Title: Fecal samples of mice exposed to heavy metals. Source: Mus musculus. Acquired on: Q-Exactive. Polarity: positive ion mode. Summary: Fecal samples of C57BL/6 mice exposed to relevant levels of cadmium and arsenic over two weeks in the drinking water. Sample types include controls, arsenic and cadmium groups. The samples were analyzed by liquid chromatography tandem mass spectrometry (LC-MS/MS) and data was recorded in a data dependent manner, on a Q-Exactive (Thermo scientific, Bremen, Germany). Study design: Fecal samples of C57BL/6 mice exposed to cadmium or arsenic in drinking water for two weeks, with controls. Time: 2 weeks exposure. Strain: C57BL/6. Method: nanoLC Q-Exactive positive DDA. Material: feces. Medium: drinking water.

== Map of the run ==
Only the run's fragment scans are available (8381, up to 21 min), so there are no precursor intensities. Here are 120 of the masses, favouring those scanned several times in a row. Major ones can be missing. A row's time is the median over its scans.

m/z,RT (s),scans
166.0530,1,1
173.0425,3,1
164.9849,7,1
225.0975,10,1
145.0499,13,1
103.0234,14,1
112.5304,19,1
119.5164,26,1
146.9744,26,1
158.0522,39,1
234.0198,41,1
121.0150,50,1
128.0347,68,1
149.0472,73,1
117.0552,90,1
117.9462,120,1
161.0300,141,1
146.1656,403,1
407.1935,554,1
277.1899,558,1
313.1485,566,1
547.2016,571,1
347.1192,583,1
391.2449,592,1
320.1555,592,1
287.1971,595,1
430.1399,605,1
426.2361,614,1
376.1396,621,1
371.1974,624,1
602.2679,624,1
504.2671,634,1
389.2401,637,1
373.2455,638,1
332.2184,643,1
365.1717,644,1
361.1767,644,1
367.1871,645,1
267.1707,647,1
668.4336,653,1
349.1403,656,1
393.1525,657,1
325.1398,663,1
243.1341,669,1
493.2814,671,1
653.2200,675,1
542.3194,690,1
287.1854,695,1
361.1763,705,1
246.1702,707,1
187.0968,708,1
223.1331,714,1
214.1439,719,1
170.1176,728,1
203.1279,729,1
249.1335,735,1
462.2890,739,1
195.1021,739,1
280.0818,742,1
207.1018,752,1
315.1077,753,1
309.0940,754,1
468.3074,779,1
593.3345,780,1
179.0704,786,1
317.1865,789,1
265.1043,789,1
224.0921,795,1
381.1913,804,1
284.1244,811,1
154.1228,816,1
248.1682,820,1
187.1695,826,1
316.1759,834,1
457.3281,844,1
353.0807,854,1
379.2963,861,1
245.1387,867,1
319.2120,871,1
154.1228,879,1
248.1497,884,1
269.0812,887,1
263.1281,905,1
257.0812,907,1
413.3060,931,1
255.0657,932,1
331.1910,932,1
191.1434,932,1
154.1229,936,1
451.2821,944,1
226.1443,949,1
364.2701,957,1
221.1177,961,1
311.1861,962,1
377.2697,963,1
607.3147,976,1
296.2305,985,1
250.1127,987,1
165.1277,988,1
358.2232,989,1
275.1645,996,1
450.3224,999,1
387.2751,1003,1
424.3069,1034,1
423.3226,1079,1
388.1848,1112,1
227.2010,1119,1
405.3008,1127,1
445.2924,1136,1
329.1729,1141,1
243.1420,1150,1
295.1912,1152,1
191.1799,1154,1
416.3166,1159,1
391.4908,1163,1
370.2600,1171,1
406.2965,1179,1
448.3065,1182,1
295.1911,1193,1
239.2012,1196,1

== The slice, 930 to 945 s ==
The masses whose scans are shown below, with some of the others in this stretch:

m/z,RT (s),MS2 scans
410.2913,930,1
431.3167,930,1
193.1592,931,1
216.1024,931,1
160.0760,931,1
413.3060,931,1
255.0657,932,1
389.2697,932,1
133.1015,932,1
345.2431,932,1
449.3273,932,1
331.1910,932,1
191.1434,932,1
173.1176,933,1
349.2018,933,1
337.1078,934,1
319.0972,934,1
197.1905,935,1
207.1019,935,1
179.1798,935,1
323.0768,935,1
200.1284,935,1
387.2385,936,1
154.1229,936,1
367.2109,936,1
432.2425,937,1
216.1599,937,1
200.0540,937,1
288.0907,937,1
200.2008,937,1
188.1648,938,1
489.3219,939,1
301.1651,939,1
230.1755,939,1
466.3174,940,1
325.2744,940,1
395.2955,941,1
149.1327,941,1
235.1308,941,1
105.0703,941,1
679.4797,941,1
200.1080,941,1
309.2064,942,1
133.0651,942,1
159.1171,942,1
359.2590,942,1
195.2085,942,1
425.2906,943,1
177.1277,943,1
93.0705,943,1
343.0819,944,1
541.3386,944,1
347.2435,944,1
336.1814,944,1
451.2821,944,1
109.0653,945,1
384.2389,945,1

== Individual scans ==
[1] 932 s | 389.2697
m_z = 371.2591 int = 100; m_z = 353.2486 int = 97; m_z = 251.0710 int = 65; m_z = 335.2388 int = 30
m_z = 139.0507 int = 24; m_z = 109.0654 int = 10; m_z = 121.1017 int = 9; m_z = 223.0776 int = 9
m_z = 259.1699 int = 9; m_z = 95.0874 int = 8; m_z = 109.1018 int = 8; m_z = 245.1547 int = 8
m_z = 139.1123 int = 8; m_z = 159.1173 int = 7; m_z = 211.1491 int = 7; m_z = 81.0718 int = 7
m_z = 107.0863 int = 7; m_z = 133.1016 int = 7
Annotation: Composition C24H37O4+; not identified further. Estimated probability 1.00. Class: Steroids and steroid derivatives.
Possible structures (probability): 3,12-Diketocholanic acid, CC(CCC(=O)O)C1CCC2C3CCC4CC(=O)CCC4(C)C3CC(=O)C12C as [M+H]+ (10%); CC(CCC(=O)O)C1CCC2C3C(O)C(O)C4CC(O)CCC4(C)C3CC(O)C12C as [M+H-2H2O]+ (10%); 7-Ketodeoxycholic acid, CC(CCC(=O)O)C1CCC2C3C(=O)CC4CC(O)CCC4(C)C3CC(O)C12C as [M+H-H2O]+ (6%); other (74%)
Annotated peaks: 107.0863: C8H11+; 109.0654: C7H9O+; 109.1018: C8H13+; 121.1017: C9H13+; 133.1016: C10H13+; 139.1123: C9H15O+; 159.1173: C12H15+; 211.1491: C16H19+; 245.1547: C16H21O2+; 259.1699: C17H23O2+; 335.2388: C24H31O+ (3 H2O lost); 353.2486: C24H33O2+ (2 H2O lost); 371.2591: C24H35O3+ (H2O lost)

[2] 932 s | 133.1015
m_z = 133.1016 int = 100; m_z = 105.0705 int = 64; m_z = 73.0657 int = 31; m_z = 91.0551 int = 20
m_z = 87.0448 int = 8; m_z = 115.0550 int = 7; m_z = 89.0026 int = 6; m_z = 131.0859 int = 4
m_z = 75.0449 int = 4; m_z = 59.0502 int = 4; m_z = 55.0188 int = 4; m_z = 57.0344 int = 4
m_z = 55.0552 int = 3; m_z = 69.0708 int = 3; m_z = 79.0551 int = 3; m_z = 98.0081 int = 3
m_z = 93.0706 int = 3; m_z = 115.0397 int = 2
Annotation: Composition C10H13+; not identified further. Estimated probability 1.00.
Annotated peaks: 55.0552: C4H7+ (C6H6 lost); 69.0708: C5H9+ (C5H4 lost); 79.0551: C6H7+ (C4H6 lost); 91.0551: C7H7+ (C3H6 lost); 105.0705: C8H9+ (C2H4 lost); 133.1016: C10H13+ (precursor)

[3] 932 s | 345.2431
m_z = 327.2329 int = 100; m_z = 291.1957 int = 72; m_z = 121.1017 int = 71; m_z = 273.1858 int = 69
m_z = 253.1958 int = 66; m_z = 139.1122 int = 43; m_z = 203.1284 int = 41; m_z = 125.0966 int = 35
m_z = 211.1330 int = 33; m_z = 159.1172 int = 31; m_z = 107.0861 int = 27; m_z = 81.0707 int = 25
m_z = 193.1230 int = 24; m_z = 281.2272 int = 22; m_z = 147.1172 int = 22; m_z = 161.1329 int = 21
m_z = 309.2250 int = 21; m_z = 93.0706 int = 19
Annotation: Best ion formula, uncertain: C22H33O3+. Estimated probability 0.77.
Annotated peaks: 81.0707: C6H9+; 93.0706: C7H9+; 107.0861: C8H11+; 121.1017: C9H13+; 125.0966: C8H13O+; 139.1122: C9H15O+; 147.1172: C11H15+; 159.1172: C12H15+; 161.1329: C12H17+; 193.1230: C12H17O2+; 211.1330: C12H19O3+; 253.1958: C19H25+ (C3H8O3 lost); 273.1858: C18H25O2+ (C4H8O lost); 281.2272: C21H29+ (CH2O2 + H2O lost); 327.2329: C22H31O2+ (H2O lost)

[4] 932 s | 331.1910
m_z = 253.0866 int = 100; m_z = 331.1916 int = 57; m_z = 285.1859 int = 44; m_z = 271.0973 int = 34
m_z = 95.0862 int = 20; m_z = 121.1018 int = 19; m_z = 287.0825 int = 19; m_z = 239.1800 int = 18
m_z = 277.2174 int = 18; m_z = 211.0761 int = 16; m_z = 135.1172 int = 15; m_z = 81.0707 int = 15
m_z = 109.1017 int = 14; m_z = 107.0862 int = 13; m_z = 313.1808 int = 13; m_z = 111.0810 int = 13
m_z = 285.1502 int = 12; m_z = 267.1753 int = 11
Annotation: Composition C20H27O4+; not identified further. Estimated probability 0.99.
Annotated peaks: 81.0707: C6H9+; 95.0862: C7H11+; 107.0862: C8H11+; 109.1017: C8H13+; 111.0810: C7H11O+; 121.1018: C9H13+; 135.1172: C10H15+; 239.1800: C18H23+ (C2H4O4 lost); 267.1753: C19H23O+ (CH2O2 + H2O lost); 285.1502: C18H21O3+ (C2H6O lost); 285.1859: C19H25O2+ (CH2O2 lost); 313.1808: C20H25O3+ (H2O lost); 331.1916: C20H27O4+ (precursor)

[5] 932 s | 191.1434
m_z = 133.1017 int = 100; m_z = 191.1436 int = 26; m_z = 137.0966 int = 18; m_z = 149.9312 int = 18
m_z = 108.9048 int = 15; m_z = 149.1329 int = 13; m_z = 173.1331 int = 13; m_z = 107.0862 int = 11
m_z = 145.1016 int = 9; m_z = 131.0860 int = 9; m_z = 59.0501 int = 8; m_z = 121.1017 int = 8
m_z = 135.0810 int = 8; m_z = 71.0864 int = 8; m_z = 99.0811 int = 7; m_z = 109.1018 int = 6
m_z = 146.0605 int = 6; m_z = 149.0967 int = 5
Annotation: Composition C13H19O+; not identified further. Estimated probability 1.00.
Possible structures (probability): CC1=CC(=O)CC(C)(C)C1C=CC(C)O as [M+H-H2O]+ (8%); 4-(2,6,6-Trimethylcyclohexa-1,3-dienyl)but-3-en-2-one, CC(=O)C=CC1=C(C)C=CCC1(C)C as [M+H]+ (5%); CC(=O)C=CC1C(C)=CCC(O)C1(C)C as [M+H-H2O]+ (4%); Megastigmatrienone, C=CC=CC1C(C)=CC(=O)CC1(C)C as [M+H]+ (3%); other (80%)
Annotated peaks: 59.0501: C3H7O+; 71.0864: C5H11+; 99.0811: C6H11O+ (C7H8 lost); 107.0862: C8H11+ (C5H8O lost); 109.1018: C8H13+ (C5H6O lost); 121.1017: C9H13+ (C4H6O lost); 131.0860: C10H11+ (C3H8O lost); 133.1017: C10H13+ (C3H6O lost); 135.0810: C9H11O+ (C4H8 lost); 137.0966: C9H13O+ (C4H6 lost); 145.1016: C11H13+ (C2H6O lost); 149.0967: C10H13O+ (C3H6 lost); 149.1329: C11H17+ (C2H2O lost); 173.1331: C13H17+ (H2O lost); 191.1436: C13H19O+ (precursor)

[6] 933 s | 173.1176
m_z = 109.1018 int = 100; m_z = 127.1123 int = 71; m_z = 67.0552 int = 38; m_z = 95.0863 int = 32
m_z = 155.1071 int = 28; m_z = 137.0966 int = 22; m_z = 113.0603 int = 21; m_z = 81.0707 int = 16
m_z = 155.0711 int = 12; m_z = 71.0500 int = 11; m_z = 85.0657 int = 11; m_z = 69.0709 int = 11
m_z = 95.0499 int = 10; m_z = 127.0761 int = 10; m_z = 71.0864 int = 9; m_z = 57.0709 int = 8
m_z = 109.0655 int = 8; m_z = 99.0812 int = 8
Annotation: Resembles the [M+H]+ spectrum of Damsin (C=C1C(=O)OC2C1CCC(C)C1CCC(=O)C12C, m/z 249.1485); the precursor differs by -C6H4. That gives C9H16O3 ([M+H]+). The formula is firmer than the structure.
Annotated peaks: 57.0709: C4H9+; 67.0552: C5H7+; 69.0709: C5H9+; 71.0500: C4H7O+; 71.0864: C5H11+; 81.0707: C6H9+ (C3H8O3 lost); 85.0657: C5H9O+ (C4H8O2 lost); 95.0499: C6H7O+; 95.0863: C7H11+ (C2H6O3 lost); 99.0812: C6H11O+ (C3H6O2 lost); 109.0655: C7H9O+; 109.1018: C8H13+ (CH2O2 + H2O lost); 113.0603: C6H9O2+ (C3H8O lost); 127.1123: C8H15O+ (CH2O2 lost); 137.0966: C9H13O+ (2 H2O lost); 155.1071: C9H15O2+ (H2O lost)

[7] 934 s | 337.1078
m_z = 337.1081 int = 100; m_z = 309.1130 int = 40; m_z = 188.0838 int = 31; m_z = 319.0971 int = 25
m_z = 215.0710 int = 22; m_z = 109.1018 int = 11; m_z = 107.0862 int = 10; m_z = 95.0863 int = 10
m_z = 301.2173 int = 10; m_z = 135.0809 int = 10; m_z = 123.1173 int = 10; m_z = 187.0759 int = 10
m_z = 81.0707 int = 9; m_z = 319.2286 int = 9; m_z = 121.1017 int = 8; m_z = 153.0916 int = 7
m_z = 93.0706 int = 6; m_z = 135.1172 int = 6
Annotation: Composition C20H17O5+; not identified further. Estimated probability 0.96.
Annotated peaks: 81.0707: C6H9+; 93.0706: C7H9+; 107.0862: C8H11+; 135.0809: C9H11O+; 187.0759: C12H11O2+; 188.0838: C12H12O2+•; 215.0710: C13H11O3+; 309.1130: C19H17O4+ (CO lost); 319.0971: C20H15O4+ (H2O lost); 337.1081: C20H17O5+ (precursor)

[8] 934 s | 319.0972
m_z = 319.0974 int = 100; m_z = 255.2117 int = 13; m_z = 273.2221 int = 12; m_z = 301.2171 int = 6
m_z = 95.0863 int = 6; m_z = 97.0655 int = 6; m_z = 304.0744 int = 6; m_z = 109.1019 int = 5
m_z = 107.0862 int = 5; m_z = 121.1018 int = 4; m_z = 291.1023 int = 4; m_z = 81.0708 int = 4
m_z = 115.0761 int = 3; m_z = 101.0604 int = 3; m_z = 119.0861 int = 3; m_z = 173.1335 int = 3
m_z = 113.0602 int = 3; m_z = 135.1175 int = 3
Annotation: Composition C20H15O4+; not identified further. This ion alone may not settle the call.

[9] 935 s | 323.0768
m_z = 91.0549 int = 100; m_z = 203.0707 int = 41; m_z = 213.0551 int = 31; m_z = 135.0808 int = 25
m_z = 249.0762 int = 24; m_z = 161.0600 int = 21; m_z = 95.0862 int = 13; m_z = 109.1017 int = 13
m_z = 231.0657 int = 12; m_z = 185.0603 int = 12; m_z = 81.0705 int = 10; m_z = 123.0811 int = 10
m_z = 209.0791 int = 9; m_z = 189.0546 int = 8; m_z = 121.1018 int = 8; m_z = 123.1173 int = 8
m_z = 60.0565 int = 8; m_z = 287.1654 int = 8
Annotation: Best ion formula, uncertain: C15H15O8+. Estimated probability 0.85.
Annotated peaks: 81.0705: C6H9+; 91.0549: C7H7+; 95.0862: C7H11+; 123.0811: C8H11O+; 135.0808: C9H11O+; 161.0600: C10H9O2+; 185.0603: C12H9O2+; 203.0707: C12H11O3+; 213.0551: C13H9O3+; 231.0657: C13H11O4+ (C2H4O4 lost); 249.0762: C13H13O5+ (C2H2O3 lost)

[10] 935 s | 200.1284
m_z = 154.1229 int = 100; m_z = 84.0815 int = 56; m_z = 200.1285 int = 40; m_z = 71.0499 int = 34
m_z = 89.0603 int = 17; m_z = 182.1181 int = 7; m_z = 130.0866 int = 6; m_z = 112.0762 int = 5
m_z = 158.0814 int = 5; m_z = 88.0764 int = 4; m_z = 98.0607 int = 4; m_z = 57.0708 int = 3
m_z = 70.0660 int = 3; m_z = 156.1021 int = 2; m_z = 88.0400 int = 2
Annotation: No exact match. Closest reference: Lys-C4:0, CCCC(=O)NC(CCCCN)C(=O)O ([M+H]+ 217.1547), shifted by -17.0265 (-H3N). Ion formula C10H18NO3+. The formula is firmer than the structure.
Annotated peaks: 70.0660: C4H8N+; 71.0499: C4H7O+; 84.0815: C5H10N+; 88.0764: C4H10NO+; 98.0607: C5H8NO+; 112.0762: C6H10NO+ (C4H8O2 lost); 130.0866: C6H12NO2+ (C4H6O lost); 154.1229: C9H16NO+ (CH2O2 lost); 158.0814: C7H12NO3+ (C3H6 lost); 182.1181: C10H16NO2+ (H2O lost); 200.1285: C10H18NO3+ (precursor)

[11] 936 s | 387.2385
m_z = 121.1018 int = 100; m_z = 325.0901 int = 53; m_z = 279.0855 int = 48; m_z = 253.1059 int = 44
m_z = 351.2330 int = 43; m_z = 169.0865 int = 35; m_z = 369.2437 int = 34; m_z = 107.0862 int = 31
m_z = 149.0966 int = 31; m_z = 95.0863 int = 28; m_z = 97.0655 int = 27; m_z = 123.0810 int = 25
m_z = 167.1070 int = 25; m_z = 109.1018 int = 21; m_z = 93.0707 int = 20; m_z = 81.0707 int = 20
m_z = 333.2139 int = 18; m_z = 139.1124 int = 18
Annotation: Likely formula C20H34O7 ([M+H]+, ion C20H35O7+). Estimated probability 0.76.
Annotated peaks: 81.0707: C6H9+; 93.0707: C7H9+; 95.0863: C7H11+; 97.0655: C6H9O+; 107.0862: C8H11+; 109.1018: C8H13+; 121.1018: C9H13+; 123.0810: C8H11O+; 139.1124: C9H15O+; 149.0966: C10H13O+; 167.1070: C10H15O2+; 169.0865: C9H13O3+

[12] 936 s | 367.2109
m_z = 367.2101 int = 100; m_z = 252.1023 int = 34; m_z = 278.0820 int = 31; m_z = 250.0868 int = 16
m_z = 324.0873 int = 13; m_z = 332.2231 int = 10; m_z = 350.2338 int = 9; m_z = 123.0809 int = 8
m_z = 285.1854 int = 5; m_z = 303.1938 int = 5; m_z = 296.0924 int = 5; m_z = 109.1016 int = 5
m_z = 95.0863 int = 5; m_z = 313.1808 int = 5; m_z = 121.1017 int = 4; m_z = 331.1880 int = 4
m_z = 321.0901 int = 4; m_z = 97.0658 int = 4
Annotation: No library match. No confident formula. Losses from the precursor: 3 H2O to 313.1808. Small ions: 123.0809 C8H11O+, 121.1017 C9H13+, 109.1016 C8H13+, 97.0658 C6H9O+, 95.0863 C7H11+.

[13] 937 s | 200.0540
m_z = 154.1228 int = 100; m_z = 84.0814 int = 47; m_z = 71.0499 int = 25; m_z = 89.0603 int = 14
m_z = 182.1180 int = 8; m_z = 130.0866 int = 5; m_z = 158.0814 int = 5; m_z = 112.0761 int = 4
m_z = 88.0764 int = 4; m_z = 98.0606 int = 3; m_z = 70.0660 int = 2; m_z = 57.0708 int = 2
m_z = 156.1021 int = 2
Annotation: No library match. No confident formula. Small ions: 89.0603 C4H9O2+, 71.0499 C4H7O+.

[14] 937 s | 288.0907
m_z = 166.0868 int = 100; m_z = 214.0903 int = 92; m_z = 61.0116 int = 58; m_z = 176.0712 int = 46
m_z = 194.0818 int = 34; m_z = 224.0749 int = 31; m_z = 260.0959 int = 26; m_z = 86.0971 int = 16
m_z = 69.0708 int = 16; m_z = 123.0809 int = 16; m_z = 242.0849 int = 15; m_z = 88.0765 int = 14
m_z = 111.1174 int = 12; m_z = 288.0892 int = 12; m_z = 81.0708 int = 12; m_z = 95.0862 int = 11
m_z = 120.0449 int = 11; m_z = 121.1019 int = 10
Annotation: Likely formula C12H17NO5S ([M+H]+, ion C12H18NO5S+). Estimated probability 0.84.
Annotated peaks: 61.0116: C2H5S+; 69.0708: C5H9+; 81.0708: C6H9+; 86.0971: C5H12N+; 88.0765: C4H10NO+; 95.0862: C7H11+; 111.1174: C8H15+; 120.0449: C7H6NO+; 121.1019: C9H13+; 123.0809: C8H11O+; 166.0868: C9H12NO2+; 176.0712: C10H10NO2+; 194.0818: C10H12NO3+ (C2H6O2S lost); 214.0903: C10H16NO2S+ (C2H2O3 lost); 224.0749: C11H14NO2S+ (CH2O2 + H2O lost); 242.0849: C11H16NO3S+ (CH2O2 lost); 260.0959: C11H18NO4S+ (CO lost); 288.0892: C12H18NO5S+ (precursor)

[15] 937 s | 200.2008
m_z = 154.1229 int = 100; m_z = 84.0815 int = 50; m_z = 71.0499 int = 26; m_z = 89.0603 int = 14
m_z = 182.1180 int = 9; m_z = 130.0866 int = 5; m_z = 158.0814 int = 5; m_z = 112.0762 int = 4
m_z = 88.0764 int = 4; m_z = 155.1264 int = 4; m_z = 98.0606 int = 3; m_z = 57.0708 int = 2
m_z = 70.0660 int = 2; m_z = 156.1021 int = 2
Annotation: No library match. No confident formula. Small ions: 84.0815 C5H10N+, 71.0499 C4H7O+. Possible markers: 84.0815 (lysine or pipecolate immonium).

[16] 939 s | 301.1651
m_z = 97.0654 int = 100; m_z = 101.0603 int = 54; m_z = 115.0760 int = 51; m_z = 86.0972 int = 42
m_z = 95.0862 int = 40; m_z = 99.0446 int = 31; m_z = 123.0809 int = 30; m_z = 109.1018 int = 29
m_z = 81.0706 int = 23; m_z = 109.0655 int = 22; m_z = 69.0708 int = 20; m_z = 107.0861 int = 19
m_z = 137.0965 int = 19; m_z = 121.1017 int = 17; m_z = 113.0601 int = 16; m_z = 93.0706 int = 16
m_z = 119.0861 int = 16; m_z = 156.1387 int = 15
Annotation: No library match. No confident formula. Losses from the precursor: C6H12O6 to 121.1017. Small ions: 123.0809 C8H11O+, 121.1017 C9H13+, 119.0861 C9H11+, 115.0760 C6H11O2+, 113.0601 C6H9O2+, 109.1018 C8H13+, 109.0655 C7H9O+, 107.0861 C8H11+, 101.0603 C5H9O2+, 99.0446 C5H7O2+, 97.0654 C6H9O+, 95.0862 C7H11+, 93.0706 C7H9+, 86.0972 C5H12N+, 81.0706 C6H9+, 69.0708 C5H9+. Possible markers: 86.0972 (leucine or isoleucine immonium).

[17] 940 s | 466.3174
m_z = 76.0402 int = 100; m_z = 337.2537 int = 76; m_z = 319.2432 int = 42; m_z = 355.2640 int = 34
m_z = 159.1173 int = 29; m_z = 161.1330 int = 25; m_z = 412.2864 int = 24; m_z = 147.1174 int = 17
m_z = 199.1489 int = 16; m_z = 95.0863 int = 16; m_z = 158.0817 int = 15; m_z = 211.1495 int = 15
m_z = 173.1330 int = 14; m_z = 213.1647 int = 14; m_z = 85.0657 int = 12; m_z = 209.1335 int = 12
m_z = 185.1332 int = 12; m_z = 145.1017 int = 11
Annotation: Tentatively glycohyocholic acid, CC(CCC(=O)NCC(=O)O)C1CCC2C3C(O)C(O)C4CC(O)CCC4(C)C3CCC12C (C26H43NO6, [M+H]+). Estimated probability 0.67.
Possible structures for C26H43NO6 [M+H]+ (probability): glycohyocholic acid, CC(CCC(=O)NCC(=O)O)C1CCC2C3C(O)C(O)C4CC(O)CCC4(C)C3CCC12C (67%); other (33%)
Annotated peaks: 76.0402: C2H6NO2+; 85.0657: C5H9O+; 95.0863: C7H11+; 145.1017: C11H13+; 147.1174: C11H15+; 158.0817: C7H12NO3+; 159.1173: C12H15+; 161.1330: C12H17+; 173.1330: C13H17+; 185.1332: C14H17+; 199.1489: C15H19+; 209.1335: C16H17+; 211.1495: C16H19+; 213.1647: C16H21+; 319.2432: C24H31+; 337.2537: C24H33O+; 355.2640: C24H35O2+; 412.2864: C26H38NO3+ (3 H2O lost)

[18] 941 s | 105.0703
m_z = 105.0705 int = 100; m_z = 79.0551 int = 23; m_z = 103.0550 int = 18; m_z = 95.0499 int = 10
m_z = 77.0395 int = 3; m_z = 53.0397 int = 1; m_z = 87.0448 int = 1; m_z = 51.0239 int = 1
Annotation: Composition C8H9+; not identified further.

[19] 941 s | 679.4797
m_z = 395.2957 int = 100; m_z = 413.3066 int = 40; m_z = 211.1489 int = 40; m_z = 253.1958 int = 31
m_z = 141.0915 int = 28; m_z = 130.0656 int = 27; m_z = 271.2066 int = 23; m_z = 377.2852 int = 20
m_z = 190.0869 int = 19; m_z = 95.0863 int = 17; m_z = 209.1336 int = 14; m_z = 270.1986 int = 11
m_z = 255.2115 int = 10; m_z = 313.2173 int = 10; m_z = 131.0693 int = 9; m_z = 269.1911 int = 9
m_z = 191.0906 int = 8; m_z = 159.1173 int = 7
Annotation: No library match. No confident formula. Small ions: 159.1173 C12H15+, 141.0915 C8H13O2+, 130.0656 C9H8N+, 95.0863 C7H11+. Possible markers: 130.0656 (indole methylene).

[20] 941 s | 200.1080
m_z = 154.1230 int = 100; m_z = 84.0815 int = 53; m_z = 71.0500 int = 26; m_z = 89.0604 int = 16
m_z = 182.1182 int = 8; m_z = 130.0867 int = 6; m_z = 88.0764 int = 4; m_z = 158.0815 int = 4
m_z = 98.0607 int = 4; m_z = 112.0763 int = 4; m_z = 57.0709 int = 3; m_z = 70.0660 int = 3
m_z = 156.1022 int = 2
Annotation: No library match. No confident formula.

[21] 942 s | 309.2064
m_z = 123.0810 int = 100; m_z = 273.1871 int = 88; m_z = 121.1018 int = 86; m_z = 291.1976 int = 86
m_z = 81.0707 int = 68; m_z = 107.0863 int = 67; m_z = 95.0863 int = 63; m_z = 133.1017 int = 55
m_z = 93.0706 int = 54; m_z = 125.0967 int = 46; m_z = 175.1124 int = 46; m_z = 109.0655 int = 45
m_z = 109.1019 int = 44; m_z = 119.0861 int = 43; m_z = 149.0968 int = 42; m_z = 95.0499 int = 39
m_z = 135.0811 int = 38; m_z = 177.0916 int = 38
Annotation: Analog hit: FA 18:2;O3 | [M+H-H2O]+ | delta -2.0157 | -H2. Ion formula C18H29O4+. Treat the relationship as a lead only.
Annotated peaks: 81.0707: C6H9+; 93.0706: C7H9+; 95.0499: C6H7O+; 95.0863: C7H11+; 107.0863: C8H11+; 109.0655: C7H9O+; 109.1019: C8H13+; 119.0861: C9H11+; 121.1018: C9H13+; 123.0810: C8H11O+; 125.0967: C8H13O+; 133.1017: C10H13+; 135.0811: C9H11O+; 149.0968: C10H13O+; 175.1124: C12H15O+; 273.1871: C18H25O2+ (2 H2O lost); 291.1976: C18H27O3+ (H2O lost)

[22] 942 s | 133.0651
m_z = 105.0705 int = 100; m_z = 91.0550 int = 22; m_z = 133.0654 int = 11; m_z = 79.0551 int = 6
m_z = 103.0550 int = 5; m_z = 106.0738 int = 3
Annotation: Composition C9H9O+; not identified further. Estimated probability 1.00.
Annotated peaks: 79.0551: C6H7+ (C3H2O lost); 91.0550: C7H7+ (C2H2O lost); 103.0550: C8H7+ (CH2O lost); 105.0705: C8H9+ (CO lost); 133.0654: C9H9O+ (precursor)

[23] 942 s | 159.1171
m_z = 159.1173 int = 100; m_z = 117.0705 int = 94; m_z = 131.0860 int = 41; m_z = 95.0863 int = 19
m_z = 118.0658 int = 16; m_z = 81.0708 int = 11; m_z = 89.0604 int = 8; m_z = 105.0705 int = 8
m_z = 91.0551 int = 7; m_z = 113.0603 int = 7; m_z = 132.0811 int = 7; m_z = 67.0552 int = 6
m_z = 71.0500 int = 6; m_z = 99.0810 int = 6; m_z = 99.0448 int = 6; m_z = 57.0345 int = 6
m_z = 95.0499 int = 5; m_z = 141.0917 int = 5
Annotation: Composition C12H15+; not identified further. Estimated probability 0.97.
Annotated peaks: 67.0552: C5H7+ (C7H8 lost); 81.0708: C6H9+ (C6H6 lost); 91.0551: C7H7+ (C5H8 lost); 95.0863: C7H11+ (C5H4 lost); 105.0705: C8H9+ (C4H6 lost); 117.0705: C9H9+ (C3H6 lost); 131.0860: C10H11+ (C2H4 lost); 159.1173: C12H15+ (precursor)

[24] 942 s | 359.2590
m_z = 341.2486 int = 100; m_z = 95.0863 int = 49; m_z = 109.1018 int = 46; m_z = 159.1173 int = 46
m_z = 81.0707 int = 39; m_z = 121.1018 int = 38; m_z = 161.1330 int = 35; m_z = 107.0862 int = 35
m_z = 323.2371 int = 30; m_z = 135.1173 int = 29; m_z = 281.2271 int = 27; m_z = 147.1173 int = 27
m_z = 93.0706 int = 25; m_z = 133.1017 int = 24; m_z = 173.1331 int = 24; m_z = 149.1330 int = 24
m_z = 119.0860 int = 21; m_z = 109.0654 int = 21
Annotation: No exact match. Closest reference: Deoxycholic acid, CC(CCC(=O)O)C1CCC2C3CCC4CC(O)CCC4(C)C3CC(O)C12C ([M+H-H2O]+ 375.2894), shifted by -16.0313 (-CH4). That gives C23H35O3+. Treat the relationship as a lead only.
Annotated peaks: 81.0707: C6H9+; 93.0706: C7H9+; 95.0863: C7H11+; 107.0862: C8H11+; 109.1018: C8H13+; 119.0860: C9H11+; 121.1018: C9H13+; 133.1017: C10H13+; 135.1173: C10H15+; 147.1173: C11H15+; 149.1330: C11H17+; 159.1173: C12H15+; 161.1330: C12H17+; 173.1331: C13H17+; 341.2486: C23H33O2+ (H2O lost)

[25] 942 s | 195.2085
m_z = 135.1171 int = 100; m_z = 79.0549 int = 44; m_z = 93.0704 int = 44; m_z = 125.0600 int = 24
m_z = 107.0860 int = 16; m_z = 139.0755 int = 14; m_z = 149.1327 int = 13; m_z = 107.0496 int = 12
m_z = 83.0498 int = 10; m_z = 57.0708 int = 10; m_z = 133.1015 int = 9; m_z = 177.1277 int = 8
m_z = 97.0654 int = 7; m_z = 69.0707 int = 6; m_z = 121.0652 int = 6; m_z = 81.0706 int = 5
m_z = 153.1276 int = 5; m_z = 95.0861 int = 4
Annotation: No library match. No confident formula.

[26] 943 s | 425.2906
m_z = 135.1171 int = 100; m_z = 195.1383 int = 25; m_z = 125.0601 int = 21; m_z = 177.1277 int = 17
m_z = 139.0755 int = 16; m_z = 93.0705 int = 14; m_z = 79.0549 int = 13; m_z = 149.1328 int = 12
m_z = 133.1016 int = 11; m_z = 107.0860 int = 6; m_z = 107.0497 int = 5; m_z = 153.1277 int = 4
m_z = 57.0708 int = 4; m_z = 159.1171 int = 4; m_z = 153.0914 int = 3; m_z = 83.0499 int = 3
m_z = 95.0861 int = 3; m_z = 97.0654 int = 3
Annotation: Best ion formula, uncertain: C24H41O6+. Estimated probability 0.86.
Annotated peaks: 57.0708: C4H9+; 79.0549: C6H7+; 93.0705: C7H9+; 107.0497: C7H7O+; 107.0860: C8H11+; 125.0601: C7H9O2+; 133.1016: C10H13+; 135.1171: C10H15+; 139.0755: C8H11O2+; 149.1328: C11H17+; 153.1277: C10H17O+; 159.1171: C12H15+; 177.1277: C12H17O+; 195.1383: C12H19O2+

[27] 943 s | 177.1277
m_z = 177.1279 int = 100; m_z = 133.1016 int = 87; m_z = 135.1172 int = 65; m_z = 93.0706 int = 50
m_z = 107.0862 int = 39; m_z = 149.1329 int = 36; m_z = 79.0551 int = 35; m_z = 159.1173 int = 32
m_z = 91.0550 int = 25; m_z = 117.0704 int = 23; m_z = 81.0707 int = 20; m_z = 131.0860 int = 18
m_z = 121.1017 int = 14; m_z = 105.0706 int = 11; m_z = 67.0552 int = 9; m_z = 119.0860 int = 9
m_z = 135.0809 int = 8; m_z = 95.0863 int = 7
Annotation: Composition C12H17O+; not identified further. Estimated probability 1.00.
Annotated peaks: 67.0552: C5H7+; 79.0551: C6H7+ (C6H10O lost); 81.0707: C6H9+ (C6H8O lost); 91.0550: C7H7+ (C5H10O lost); 93.0706: C7H9+ (C5H8O lost); 95.0863: C7H11+ (C5H6O lost); 105.0706: C8H9+ (C4H8O lost); 107.0862: C8H11+ (C4H6O lost); 117.0704: C9H9+ (C3H8O lost); 119.0860: C9H11+ (C3H6O lost); 121.1017: C9H13+ (C3H4O lost); 131.0860: C10H11+ (C2H6O lost); 133.1016: C10H13+ (C2H4O lost); 135.0809: C9H11O+ (C3H6 lost); 135.1172: C10H15+ (C2H2O lost); 149.1329: C11H17+ (CO lost); 159.1173: C12H15+ (H2O lost); 177.1279: C12H17O+ (precursor)

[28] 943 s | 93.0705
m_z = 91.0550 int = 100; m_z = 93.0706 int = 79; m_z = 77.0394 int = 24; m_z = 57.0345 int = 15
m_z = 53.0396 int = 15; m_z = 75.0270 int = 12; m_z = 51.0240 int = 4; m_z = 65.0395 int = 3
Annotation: Best ion formula, uncertain: C7H9+. This scan alone may not settle the call.

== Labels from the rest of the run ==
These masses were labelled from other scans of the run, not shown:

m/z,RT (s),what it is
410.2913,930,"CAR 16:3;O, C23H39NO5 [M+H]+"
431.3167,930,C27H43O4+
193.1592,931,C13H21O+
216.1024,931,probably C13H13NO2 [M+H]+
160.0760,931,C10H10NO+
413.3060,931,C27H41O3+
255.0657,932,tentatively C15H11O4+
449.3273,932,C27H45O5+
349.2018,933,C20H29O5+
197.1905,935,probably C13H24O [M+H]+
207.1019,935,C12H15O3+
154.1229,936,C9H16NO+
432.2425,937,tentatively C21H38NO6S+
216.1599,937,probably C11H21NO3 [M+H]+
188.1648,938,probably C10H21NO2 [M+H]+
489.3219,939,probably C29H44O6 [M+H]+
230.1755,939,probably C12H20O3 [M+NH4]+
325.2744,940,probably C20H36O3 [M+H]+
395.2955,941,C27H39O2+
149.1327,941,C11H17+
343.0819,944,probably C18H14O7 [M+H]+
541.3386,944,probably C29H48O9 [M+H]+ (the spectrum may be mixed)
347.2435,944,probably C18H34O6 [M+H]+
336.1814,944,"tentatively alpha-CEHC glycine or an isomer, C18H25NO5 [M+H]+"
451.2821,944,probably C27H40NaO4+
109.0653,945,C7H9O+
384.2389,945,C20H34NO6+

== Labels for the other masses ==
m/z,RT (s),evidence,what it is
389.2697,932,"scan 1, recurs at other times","C24H37O4+ (perhaps background, or a peak's tail)"
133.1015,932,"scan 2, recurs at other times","C10H13+ (perhaps background, or a peak's tail)"
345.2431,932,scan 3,tentatively C22H33O3+
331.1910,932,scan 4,C20H27O4+
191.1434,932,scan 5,C13H19O+
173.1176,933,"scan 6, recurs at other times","probably C9H16O3 [M+H]+ (perhaps background, or a peak's tail)"
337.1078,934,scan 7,C20H17O5+
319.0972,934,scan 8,probably C20H15O4+
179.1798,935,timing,probably [M+H-H2O]+ of the molecule that gives 197.1905 (C13H24O)
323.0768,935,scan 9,tentatively C15H15O8+
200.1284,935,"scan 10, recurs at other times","C10H18NO3+ (perhaps background, or a peak's tail)"
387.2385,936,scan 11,probably C20H34O7 [M+H]+
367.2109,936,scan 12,unknown
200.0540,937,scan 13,unknown
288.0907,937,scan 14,probably C12H17NO5S [M+H]+
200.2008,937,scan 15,unknown
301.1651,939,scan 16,unknown
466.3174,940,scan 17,"tentatively glycohyocholic acid, C26H43NO6 [M+H]+"
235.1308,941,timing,probably [M+Na]+ of the molecule that gives 230.1755 (C12H20O3)
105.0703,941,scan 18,probably C8H9+
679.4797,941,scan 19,unknown
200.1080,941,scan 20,unknown
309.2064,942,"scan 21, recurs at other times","C18H29O4+ (perhaps background, or a peak's tail)"
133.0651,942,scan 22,C9H9O+
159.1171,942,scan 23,C12H15+
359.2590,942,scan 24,C23H35O3+
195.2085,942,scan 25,unknown
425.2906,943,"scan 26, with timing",probably [2M+H]+ of the molecule that gives 230.1755 (C12H20O3)
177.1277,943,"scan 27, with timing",probably [M+H-2H2O]+ of the molecule that gives 230.1755 (C12H20O3)
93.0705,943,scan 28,tentatively C7H9+

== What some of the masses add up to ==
- At 935 s, 2 masses probably come from one molecule, C13H24O: 197.1905 [M+H]+ and 179.1798 [M+H-H2O]+.
- At 939 s, 4 masses probably come from one molecule, C12H20O3: 230.1755 [M+NH4]+, 235.1308 [M+Na]+, 177.1277 [M+H-2H2O]+ and 425.2906 [2M+H]+.